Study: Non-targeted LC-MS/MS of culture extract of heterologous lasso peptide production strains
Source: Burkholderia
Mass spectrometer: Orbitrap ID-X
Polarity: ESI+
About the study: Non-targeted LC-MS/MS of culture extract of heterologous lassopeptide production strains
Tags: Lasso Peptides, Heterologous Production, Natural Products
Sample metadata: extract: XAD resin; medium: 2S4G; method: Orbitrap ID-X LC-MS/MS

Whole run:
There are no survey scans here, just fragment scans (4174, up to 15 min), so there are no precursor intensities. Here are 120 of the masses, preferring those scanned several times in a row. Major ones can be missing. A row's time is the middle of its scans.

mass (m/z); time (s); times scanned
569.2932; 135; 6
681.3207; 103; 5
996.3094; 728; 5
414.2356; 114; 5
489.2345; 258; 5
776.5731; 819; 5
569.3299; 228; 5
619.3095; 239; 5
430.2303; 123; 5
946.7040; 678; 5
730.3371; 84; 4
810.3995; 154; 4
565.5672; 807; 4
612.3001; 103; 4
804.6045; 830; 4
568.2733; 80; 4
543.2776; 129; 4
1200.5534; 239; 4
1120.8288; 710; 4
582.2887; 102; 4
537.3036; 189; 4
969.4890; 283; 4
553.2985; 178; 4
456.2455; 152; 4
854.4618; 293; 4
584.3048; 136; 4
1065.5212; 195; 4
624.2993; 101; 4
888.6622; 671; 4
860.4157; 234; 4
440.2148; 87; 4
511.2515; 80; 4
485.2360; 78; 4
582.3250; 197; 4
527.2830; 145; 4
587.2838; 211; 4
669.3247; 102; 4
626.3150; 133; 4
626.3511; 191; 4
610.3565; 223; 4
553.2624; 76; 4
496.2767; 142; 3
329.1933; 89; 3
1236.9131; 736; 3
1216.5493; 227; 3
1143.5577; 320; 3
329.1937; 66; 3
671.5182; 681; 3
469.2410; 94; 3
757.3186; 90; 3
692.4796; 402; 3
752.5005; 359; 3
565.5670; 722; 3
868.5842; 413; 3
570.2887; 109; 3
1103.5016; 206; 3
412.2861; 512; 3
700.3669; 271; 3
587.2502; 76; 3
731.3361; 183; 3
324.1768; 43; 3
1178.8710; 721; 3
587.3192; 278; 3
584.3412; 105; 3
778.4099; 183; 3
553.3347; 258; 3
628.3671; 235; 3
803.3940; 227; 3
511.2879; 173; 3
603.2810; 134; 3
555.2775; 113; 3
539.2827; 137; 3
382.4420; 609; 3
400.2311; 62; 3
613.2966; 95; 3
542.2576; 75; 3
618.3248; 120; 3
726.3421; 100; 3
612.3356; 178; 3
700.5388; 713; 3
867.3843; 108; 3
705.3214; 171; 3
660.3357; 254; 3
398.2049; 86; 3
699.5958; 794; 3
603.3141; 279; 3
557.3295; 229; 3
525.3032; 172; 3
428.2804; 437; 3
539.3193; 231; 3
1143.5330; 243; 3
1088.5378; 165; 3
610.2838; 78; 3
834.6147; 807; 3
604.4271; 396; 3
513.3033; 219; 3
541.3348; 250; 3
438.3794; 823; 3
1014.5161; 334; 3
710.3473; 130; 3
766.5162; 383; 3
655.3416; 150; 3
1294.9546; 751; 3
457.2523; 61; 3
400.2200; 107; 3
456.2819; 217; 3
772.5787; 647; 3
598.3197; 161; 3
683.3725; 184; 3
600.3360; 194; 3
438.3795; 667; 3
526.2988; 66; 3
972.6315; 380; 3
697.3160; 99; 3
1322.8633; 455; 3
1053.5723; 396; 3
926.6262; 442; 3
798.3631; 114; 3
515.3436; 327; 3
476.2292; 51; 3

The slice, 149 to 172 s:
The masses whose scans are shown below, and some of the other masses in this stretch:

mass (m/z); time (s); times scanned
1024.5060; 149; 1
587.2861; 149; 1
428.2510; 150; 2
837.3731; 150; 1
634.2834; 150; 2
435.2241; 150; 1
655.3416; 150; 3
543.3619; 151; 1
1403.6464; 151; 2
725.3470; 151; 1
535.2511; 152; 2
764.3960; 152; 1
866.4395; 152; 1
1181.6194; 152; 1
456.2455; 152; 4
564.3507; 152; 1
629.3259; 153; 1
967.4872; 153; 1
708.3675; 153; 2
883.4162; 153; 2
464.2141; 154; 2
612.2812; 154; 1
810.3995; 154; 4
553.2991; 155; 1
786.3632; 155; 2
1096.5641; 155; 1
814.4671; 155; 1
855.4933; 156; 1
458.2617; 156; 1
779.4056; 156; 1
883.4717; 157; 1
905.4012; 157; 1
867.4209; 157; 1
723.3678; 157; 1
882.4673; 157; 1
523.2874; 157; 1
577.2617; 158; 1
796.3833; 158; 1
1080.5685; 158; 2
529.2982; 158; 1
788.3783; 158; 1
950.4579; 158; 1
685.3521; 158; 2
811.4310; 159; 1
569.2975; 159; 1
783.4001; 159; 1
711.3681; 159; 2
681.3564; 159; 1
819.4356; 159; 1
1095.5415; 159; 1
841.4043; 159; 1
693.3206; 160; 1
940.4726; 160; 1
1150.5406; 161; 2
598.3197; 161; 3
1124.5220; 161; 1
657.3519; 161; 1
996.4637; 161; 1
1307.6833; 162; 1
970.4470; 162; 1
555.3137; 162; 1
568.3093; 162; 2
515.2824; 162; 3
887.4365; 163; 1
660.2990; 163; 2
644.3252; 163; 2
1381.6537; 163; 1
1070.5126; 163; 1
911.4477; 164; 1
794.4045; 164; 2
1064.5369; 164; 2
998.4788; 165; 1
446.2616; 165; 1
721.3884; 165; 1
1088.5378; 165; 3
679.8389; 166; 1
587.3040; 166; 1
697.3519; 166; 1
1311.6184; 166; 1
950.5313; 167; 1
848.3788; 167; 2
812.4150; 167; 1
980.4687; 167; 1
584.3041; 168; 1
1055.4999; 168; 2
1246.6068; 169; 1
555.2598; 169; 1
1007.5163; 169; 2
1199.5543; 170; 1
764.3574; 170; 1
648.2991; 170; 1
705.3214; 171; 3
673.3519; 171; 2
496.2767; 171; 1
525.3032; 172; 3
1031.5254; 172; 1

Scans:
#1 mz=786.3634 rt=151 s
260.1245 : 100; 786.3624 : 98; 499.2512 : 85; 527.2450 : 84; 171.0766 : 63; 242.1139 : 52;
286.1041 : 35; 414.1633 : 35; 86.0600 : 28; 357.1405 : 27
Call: Low-mass fragments fit 171.0766 C7H11N2O3+, 86.0600 C4H8NO+.

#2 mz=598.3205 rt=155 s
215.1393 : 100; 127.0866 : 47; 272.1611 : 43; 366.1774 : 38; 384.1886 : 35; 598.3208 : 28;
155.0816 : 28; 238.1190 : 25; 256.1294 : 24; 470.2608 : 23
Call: Likely formula C26H43N7O9 ([M+H]+, ion C26H44N7O9+).
Peak formulas, by exact mass: 215.1393 C10H19N2O3+ | 238.1190 C11H16N3O3+ | 256.1294 C11H18N3O4+ | 384.1886 C16H26N5O6+ | 470.2608 C21H36N5O7+ loss of C5H8N2O2 | 598.3208 precursor

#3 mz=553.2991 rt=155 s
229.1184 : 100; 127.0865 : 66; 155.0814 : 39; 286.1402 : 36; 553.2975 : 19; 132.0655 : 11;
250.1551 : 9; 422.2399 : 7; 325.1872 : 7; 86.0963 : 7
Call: Likely formula C25H40N6O8 ([M+H]+, ion C25H41N6O8+). Class: Polypeptides.
Peak formulas, by exact mass: 86.0963 C5H12N+ | 132.0655 C5H10NO3+ | 229.1184 C10H17N2O4+ | 250.1551 C13H20N3O2+ | 286.1402 C12H20N3O5+ | 422.2399 C20H32N5O5+ loss of C5H9NO3 | 553.2975 precursor

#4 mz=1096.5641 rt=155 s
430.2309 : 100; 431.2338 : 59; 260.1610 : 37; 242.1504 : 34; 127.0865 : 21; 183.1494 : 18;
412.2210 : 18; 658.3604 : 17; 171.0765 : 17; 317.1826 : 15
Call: Low-mass fragments fit 171.0765 C7H11N2O3+.

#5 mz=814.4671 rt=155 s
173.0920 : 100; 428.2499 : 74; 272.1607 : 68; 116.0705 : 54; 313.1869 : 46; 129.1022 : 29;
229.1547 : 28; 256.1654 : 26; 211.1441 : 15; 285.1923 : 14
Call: Tentative composition C36H64N9O12+. Another ion of the same compound would help confirm this.
Peak formulas, by exact mass: 116.0705 C5H10NO2+ | 129.1022 C6H13N2O+ | 173.0920 C7H13N2O3+ | 211.1441 C11H19N2O2+ | 229.1547 C11H21N2O3+ | 256.1654 C12H22N3O3+ | 272.1607 C12H22N3O4+ | 285.1923 C13H25N4O3+

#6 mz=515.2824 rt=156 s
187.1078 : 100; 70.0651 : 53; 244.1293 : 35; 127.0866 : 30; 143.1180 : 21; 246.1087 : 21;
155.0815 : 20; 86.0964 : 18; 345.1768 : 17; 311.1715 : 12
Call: Tentative composition C22H39N6O8+. A better scan would help confirm this.
Peak formulas, by exact mass: 70.0651 C4H8N+ | 86.0964 C5H12N+ | 143.1180 C7H15N2O+ | 187.1078 C8H15N2O3+ | 244.1293 C10H18N3O4+ | 246.1087 C9H16N3O5+ | 345.1768 C14H25N4O6+ loss of C8H14N2O2

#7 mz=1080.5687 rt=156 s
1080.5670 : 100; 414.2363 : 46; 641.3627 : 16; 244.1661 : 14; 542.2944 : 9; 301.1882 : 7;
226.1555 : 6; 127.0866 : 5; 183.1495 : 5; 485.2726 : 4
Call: Unassigned.

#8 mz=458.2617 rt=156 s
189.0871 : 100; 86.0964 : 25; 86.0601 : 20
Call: Composition C20H36N5O7+; not identified further.
Peak formulas, by exact mass: 86.0601 C4H8NO+ | 86.0964 C5H12N+ | 189.0871 C7H13N2O4+

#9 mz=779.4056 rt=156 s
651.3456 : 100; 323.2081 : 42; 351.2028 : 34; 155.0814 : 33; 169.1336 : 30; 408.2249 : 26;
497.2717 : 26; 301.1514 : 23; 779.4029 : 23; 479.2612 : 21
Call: Low-mass fragments fit 169.1336 C9H17N2O+.

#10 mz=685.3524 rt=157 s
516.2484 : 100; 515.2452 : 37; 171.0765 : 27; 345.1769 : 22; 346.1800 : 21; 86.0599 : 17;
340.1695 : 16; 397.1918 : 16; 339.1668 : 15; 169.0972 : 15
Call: Low-mass fragments fit 171.0765 C7H11N2O3+, 169.0972 C8H13N2O2+, 86.0599 C4H8NO+.

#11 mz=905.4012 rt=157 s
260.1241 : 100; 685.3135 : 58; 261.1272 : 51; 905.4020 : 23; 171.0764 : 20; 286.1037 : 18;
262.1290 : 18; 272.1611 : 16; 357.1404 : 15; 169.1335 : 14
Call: Low-mass fragments fit 171.0764 C7H11N2O3+, 169.1335 C9H17N2O+.

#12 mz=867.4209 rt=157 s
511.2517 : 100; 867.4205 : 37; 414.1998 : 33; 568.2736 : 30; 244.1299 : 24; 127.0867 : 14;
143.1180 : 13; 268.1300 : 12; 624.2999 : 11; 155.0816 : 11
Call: Low-mass fragments fit 143.1180 C7H15N2O+.

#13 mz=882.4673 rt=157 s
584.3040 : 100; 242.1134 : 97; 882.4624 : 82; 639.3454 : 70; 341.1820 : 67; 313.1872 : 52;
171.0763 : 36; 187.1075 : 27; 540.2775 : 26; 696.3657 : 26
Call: Low-mass fragments fit 171.0763 C7H11N2O3+.

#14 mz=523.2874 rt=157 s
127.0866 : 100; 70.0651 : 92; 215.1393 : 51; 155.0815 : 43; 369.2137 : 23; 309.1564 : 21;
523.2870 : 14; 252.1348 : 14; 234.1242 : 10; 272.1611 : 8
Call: Likely formula C24H38N6O7 ([M+H]+, ion C24H39N6O7+). Class: Polypeptides.
Chance of each structure for C24H38N6O7 [M+H]+: CC(C)C(NC(=O)C1CCCN1C(=O)CNC(=O)C1CCCN1C(=O)C1CCCN1C(=O)CN)C(=O)O (in silico) 19% | something else 81%
Peak formulas, by exact mass: 70.0651 C4H8N+ | 215.1393 C10H19N2O3+ | 234.1242 C12H16N3O2+ | 252.1348 C12H18N3O3+ | 272.1611 C12H22N3O4+ | 309.1564 C14H21N4O4+ | 369.2137 C17H29N4O5+ loss of C7H10N2O2 | 523.2870 precursor

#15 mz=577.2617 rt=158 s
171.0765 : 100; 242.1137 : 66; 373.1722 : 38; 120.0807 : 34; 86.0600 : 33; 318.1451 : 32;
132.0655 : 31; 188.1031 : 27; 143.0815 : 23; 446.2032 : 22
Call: Likely formula C26H36N6O9 ([M+H]+, ion C26H37N6O9+).
Peak formulas, by exact mass: 86.0600 C4H8NO+ | 120.0807 C8H10N+ | 132.0655 C5H10NO3+ | 143.0815 C6H11N2O2+ | 171.0765 C7H11N2O3+ | 188.1031 C7H14N3O3+ | 242.1137 C10H16N3O4+ | 318.1451 C16H20N3O4+ | 373.1722 C15H25N4O7+ | 446.2032 C21H28N5O6+ loss of C5H9NO3

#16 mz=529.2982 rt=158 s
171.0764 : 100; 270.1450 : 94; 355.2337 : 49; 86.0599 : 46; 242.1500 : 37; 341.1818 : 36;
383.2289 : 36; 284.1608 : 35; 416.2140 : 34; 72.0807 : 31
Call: Likely formula C23H40N6O8 ([M+H]+, ion C23H41N6O8+). Class: Polypeptides.
Peak formulas, by exact mass: 72.0807 C4H10N+ | 86.0599 C4H8NO+ | 171.0764 C7H11N2O3+ | 242.1500 C11H20N3O3+ | 270.1450 C12H20N3O4+ | 284.1608 C13H22N3O4+ | 341.1818 C15H25N4O5+ loss of C8H16N2O3 | 383.2289 C18H31N4O5+ loss of C5H10N2O3 | 416.2140 C17H30N5O7+ loss of C6H11NO

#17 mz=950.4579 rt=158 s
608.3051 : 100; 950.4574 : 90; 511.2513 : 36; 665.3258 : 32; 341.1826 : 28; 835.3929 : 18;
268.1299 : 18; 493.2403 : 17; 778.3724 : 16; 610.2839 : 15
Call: Tentative composition C41H64N11O15+. Another ion of the same compound would help confirm this.
Peak formulas, by exact mass: 835.3929 C36H55N10O13+ loss of C5H9NO2 | 950.4574 precursor

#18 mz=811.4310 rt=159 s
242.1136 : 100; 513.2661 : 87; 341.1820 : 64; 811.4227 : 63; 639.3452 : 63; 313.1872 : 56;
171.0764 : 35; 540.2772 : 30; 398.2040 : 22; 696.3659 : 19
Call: Low-mass fragments fit 171.0764 C7H11N2O3+.

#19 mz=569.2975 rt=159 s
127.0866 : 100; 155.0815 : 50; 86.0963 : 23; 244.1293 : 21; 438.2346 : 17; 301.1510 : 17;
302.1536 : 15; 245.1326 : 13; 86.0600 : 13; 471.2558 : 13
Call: Ranked ion formulas (unconfirmed): C30H41N4O7+, score 0.09. Low-mass fragments fit 86.0963 C5H12N+, 86.0600 C4H8NO+.

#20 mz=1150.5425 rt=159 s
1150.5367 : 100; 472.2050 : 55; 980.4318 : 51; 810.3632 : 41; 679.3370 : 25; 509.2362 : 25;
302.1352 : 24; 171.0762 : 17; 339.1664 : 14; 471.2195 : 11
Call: Low-mass fragments fit 171.0762 C7H11N2O3+.

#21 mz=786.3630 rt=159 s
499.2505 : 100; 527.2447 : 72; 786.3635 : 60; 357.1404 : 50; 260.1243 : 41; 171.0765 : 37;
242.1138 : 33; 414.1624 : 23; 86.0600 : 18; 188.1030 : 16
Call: Low-mass fragments fit 171.0765 C7H11N2O3+, 86.0600 C4H8NO+.

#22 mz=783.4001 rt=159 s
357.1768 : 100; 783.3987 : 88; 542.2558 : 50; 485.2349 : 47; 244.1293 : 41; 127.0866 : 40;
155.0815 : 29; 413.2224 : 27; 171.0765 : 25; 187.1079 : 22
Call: Low-mass fragments fit 171.0765 C7H11N2O3+.

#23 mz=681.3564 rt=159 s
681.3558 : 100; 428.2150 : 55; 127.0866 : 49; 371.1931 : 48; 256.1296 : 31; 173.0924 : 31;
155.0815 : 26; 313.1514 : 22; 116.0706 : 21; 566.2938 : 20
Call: Low-mass fragments fit 173.0924 C7H13N2O3+, 116.0706 C5H10NO2+.

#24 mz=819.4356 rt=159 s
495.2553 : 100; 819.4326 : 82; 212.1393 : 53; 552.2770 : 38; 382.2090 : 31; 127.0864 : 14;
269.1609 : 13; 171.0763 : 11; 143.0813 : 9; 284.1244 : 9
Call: Low-mass fragments fit 171.0763 C7H11N2O3+, 143.0813 C6H11N2O2+.

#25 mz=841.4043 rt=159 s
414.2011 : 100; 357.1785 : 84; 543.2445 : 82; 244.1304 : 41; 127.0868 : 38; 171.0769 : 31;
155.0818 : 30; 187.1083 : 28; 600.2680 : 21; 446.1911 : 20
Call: Low-mass fragments fit 171.0769 C7H11N2O3+.

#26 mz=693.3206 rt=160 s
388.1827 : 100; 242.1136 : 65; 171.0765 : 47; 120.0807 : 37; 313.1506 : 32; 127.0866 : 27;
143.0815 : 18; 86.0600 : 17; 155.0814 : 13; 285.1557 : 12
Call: Low-mass fragments fit 171.0765 C7H11N2O3+, 143.0815 C6H11N2O2+, 120.0807 C8H10N+, 86.0600 C4H8NO+.

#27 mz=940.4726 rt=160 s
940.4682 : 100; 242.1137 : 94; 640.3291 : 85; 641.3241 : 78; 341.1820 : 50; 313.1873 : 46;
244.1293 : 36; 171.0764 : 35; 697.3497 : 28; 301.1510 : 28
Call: Low-mass fragments fit 171.0764 C7H11N2O3+.

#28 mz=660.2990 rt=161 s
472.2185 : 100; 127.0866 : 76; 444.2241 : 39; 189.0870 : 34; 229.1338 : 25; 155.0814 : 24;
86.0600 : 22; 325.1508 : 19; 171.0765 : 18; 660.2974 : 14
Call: Likely formula C30H41N7O10 ([M+H]+, ion C30H42N7O10+).
Peak formulas, by exact mass: 86.0600 C4H8NO+ | 171.0765 C7H11N2O3+ | 189.0870 C7H13N2O4+ | 229.1338 C14H17N2O+ | 660.2974 precursor

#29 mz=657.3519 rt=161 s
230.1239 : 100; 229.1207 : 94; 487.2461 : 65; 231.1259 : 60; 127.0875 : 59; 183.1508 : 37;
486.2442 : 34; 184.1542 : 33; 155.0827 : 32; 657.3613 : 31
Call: Unknown.

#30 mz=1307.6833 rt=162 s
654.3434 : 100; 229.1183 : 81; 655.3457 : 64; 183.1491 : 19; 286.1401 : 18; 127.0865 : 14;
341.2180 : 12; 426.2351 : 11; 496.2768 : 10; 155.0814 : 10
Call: Tentative composition C58H95N14O20+.
Peak formulas, by exact mass: 183.1491 C10H19N2O+ | 229.1183 C10H17N2O4+

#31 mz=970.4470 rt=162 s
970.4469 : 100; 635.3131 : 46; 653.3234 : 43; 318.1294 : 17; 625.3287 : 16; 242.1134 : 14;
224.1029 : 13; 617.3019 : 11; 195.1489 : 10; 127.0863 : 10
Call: Unknown.

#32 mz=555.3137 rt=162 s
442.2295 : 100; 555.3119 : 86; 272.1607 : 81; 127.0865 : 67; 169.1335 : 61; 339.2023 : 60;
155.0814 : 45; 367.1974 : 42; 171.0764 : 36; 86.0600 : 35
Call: Likely formula C25H42N6O8 ([M+H]+, ion C25H43N6O8+). Class: Polypeptides.
Peak formulas, by exact mass: 86.0600 C4H8NO+ | 169.1335 C9H17N2O+ | 171.0764 C7H11N2O3+ | 272.1607 C12H22N3O4+ | 367.1974 C17H27N4O5+ loss of C8H16N2O3 | 442.2295 C19H32N5O7+ loss of C6H11NO | 555.3119 precursor

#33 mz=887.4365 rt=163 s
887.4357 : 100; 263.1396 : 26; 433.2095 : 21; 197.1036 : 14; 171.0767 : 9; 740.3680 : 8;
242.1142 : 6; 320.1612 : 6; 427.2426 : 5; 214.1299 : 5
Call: Low-mass fragments fit 171.0767 C7H11N2O3+.

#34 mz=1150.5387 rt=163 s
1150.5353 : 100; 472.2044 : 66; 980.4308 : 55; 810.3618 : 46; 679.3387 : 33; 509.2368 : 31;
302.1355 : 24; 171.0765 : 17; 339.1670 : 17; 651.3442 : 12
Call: Low-mass fragments fit 171.0765 C7H11N2O3+.

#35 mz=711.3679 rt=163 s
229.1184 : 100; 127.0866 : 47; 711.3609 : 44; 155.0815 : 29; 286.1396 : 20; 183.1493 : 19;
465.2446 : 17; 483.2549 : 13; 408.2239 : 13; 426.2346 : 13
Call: No annotation.

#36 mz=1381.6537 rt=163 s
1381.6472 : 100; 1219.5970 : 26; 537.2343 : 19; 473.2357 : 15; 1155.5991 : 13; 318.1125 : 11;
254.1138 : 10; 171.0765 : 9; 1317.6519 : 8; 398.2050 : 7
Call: Mass differences fit C6H10O5 to 1219.5970. Low-mass fragments fit 171.0765 C7H11N2O3+.

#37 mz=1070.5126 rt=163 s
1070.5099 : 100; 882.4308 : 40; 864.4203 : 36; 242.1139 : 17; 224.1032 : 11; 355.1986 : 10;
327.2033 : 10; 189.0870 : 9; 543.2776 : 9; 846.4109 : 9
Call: No confident match or formula.

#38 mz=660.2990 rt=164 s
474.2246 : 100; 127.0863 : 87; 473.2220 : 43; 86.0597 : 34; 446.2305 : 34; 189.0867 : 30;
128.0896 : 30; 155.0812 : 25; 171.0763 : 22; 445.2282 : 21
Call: Likely formula C30H41N7O10 ([M+H]+, ion C30H42N7O10+). A better scan would help confirm this.
Peak formulas, by exact mass: 86.0597 C4H8NO+ | 171.0763 C7H11N2O3+ | 189.0867 C7H13N2O4+ | 474.2246 C24H32N3O7+ loss of C6H10N4O3

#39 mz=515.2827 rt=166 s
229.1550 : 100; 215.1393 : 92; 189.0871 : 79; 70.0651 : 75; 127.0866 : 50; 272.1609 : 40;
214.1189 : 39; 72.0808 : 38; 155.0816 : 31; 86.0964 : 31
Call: Likely formula C22H38N6O8 ([M+H]+, ion C22H39N6O8+). A better scan would help confirm this.
Peak formulas, by exact mass: 70.0651 C4H8N+ | 72.0808 C4H10N+ | 86.0964 C5H12N+ | 189.0871 C7H13N2O4+ | 214.1189 C9H16N3O3+ | 215.1393 C10H19N2O3+ | 229.1550 C11H21N2O3+ | 272.1609 C12H22N3O4+

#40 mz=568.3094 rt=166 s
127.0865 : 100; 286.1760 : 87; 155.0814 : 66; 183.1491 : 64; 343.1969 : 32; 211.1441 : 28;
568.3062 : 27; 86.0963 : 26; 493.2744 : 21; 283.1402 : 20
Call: Likely formula C25H41N7O8 ([M+H]+, ion C25H42N7O8+). Class: Polypeptides.
Peak formulas, by exact mass: 86.0963 C5H12N+ | 183.1491 C10H19N2O+ | 211.1441 C11H19N2O2+ | 283.1402 C12H19N4O4+ | 286.1760 C13H24N3O4+ | 343.1969 C15H27N4O5+ | 568.3062 precursor

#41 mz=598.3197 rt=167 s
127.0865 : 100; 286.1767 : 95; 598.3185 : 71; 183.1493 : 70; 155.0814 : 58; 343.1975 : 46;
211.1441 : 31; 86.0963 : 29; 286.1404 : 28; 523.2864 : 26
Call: Likely formula C26H43N7O9 ([M+H]+, ion C26H44N7O9+). Class: Polypeptides.
Peak formulas, by exact mass: 86.0963 C5H12N+ | 183.1493 C10H19N2O+ | 211.1441 C11H19N2O2+ | 523.2864 C24H39N6O7+ loss of C2H5NO2 | 598.3185 precursor

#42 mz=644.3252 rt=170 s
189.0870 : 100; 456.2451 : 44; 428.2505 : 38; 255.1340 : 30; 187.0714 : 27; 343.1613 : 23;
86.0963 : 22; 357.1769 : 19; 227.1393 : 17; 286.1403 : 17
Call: Likely formula C27H45N7O11 ([M+H]+, ion C27H46N7O11+).
Peak formulas, by exact mass: 86.0963 C5H12N+ | 187.0714 C7H11N2O4+ | 189.0870 C7H13N2O4+ | 227.1393 C11H19N2O3+ | 255.1340 C12H19N2O4+

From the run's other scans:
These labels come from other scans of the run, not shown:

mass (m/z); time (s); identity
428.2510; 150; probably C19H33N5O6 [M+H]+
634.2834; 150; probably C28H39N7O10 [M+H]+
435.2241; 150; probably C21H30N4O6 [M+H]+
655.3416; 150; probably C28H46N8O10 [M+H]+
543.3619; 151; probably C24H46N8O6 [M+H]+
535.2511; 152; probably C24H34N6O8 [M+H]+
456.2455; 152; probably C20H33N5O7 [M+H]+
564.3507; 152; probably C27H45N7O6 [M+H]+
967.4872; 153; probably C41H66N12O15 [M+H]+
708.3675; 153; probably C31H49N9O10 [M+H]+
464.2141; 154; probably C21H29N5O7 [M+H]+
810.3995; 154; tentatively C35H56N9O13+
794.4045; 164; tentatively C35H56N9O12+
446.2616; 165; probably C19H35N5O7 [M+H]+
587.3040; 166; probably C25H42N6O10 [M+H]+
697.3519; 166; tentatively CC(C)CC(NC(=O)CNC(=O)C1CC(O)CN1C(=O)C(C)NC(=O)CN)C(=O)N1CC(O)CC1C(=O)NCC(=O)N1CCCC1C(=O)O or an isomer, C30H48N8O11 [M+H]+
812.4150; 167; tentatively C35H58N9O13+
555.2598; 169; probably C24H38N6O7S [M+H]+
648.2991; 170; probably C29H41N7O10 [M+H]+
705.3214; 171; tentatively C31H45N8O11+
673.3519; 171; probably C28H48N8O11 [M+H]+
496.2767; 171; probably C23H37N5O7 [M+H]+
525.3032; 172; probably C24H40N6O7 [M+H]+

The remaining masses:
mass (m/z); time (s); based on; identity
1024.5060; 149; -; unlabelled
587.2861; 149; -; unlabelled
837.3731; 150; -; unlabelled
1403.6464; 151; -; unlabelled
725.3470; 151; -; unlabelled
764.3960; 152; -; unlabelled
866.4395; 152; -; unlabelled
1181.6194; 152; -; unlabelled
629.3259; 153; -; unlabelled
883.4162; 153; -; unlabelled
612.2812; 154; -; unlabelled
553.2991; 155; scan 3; probably C25H40N6O8 [M+H]+
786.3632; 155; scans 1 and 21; unlabelled
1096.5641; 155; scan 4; unlabelled
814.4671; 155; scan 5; tentatively C36H64N9O12+
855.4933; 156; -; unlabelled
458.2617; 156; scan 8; C20H36N5O7+
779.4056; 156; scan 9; unlabelled
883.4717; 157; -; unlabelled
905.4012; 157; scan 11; unlabelled
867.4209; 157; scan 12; unlabelled
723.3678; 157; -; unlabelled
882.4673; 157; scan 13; unlabelled
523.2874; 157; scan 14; probably C24H38N6O7 [M+H]+
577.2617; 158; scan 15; probably C26H36N6O9 [M+H]+
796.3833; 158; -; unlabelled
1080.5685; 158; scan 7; unlabelled
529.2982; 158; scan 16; probably C23H40N6O8 [M+H]+
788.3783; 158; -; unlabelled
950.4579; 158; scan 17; tentatively C41H64N11O15+
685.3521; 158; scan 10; unlabelled
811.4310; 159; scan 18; unlabelled
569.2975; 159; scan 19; unlabelled
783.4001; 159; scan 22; unlabelled
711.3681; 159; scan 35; unlabelled
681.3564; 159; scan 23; unlabelled
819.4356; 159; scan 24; unlabelled
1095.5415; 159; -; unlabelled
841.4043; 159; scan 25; unlabelled
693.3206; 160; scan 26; unlabelled
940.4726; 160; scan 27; unlabelled
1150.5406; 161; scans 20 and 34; unlabelled
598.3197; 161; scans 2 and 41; probably C26H43N7O9 [M+H]+
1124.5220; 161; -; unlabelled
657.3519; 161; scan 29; unlabelled
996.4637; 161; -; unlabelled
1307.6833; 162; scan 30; tentatively C58H95N14O20+
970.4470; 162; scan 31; unlabelled
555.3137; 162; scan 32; probably C25H42N6O8 [M+H]+
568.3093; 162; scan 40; probably C25H41N7O8 [M+H]+
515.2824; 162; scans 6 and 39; probably C22H38N6O8 [M+H]+
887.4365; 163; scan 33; unlabelled
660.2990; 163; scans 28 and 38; probably C30H41N7O10 [M+H]+
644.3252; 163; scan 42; probably C27H45N7O11 [M+H]+
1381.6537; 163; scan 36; unlabelled
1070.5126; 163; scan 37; unlabelled
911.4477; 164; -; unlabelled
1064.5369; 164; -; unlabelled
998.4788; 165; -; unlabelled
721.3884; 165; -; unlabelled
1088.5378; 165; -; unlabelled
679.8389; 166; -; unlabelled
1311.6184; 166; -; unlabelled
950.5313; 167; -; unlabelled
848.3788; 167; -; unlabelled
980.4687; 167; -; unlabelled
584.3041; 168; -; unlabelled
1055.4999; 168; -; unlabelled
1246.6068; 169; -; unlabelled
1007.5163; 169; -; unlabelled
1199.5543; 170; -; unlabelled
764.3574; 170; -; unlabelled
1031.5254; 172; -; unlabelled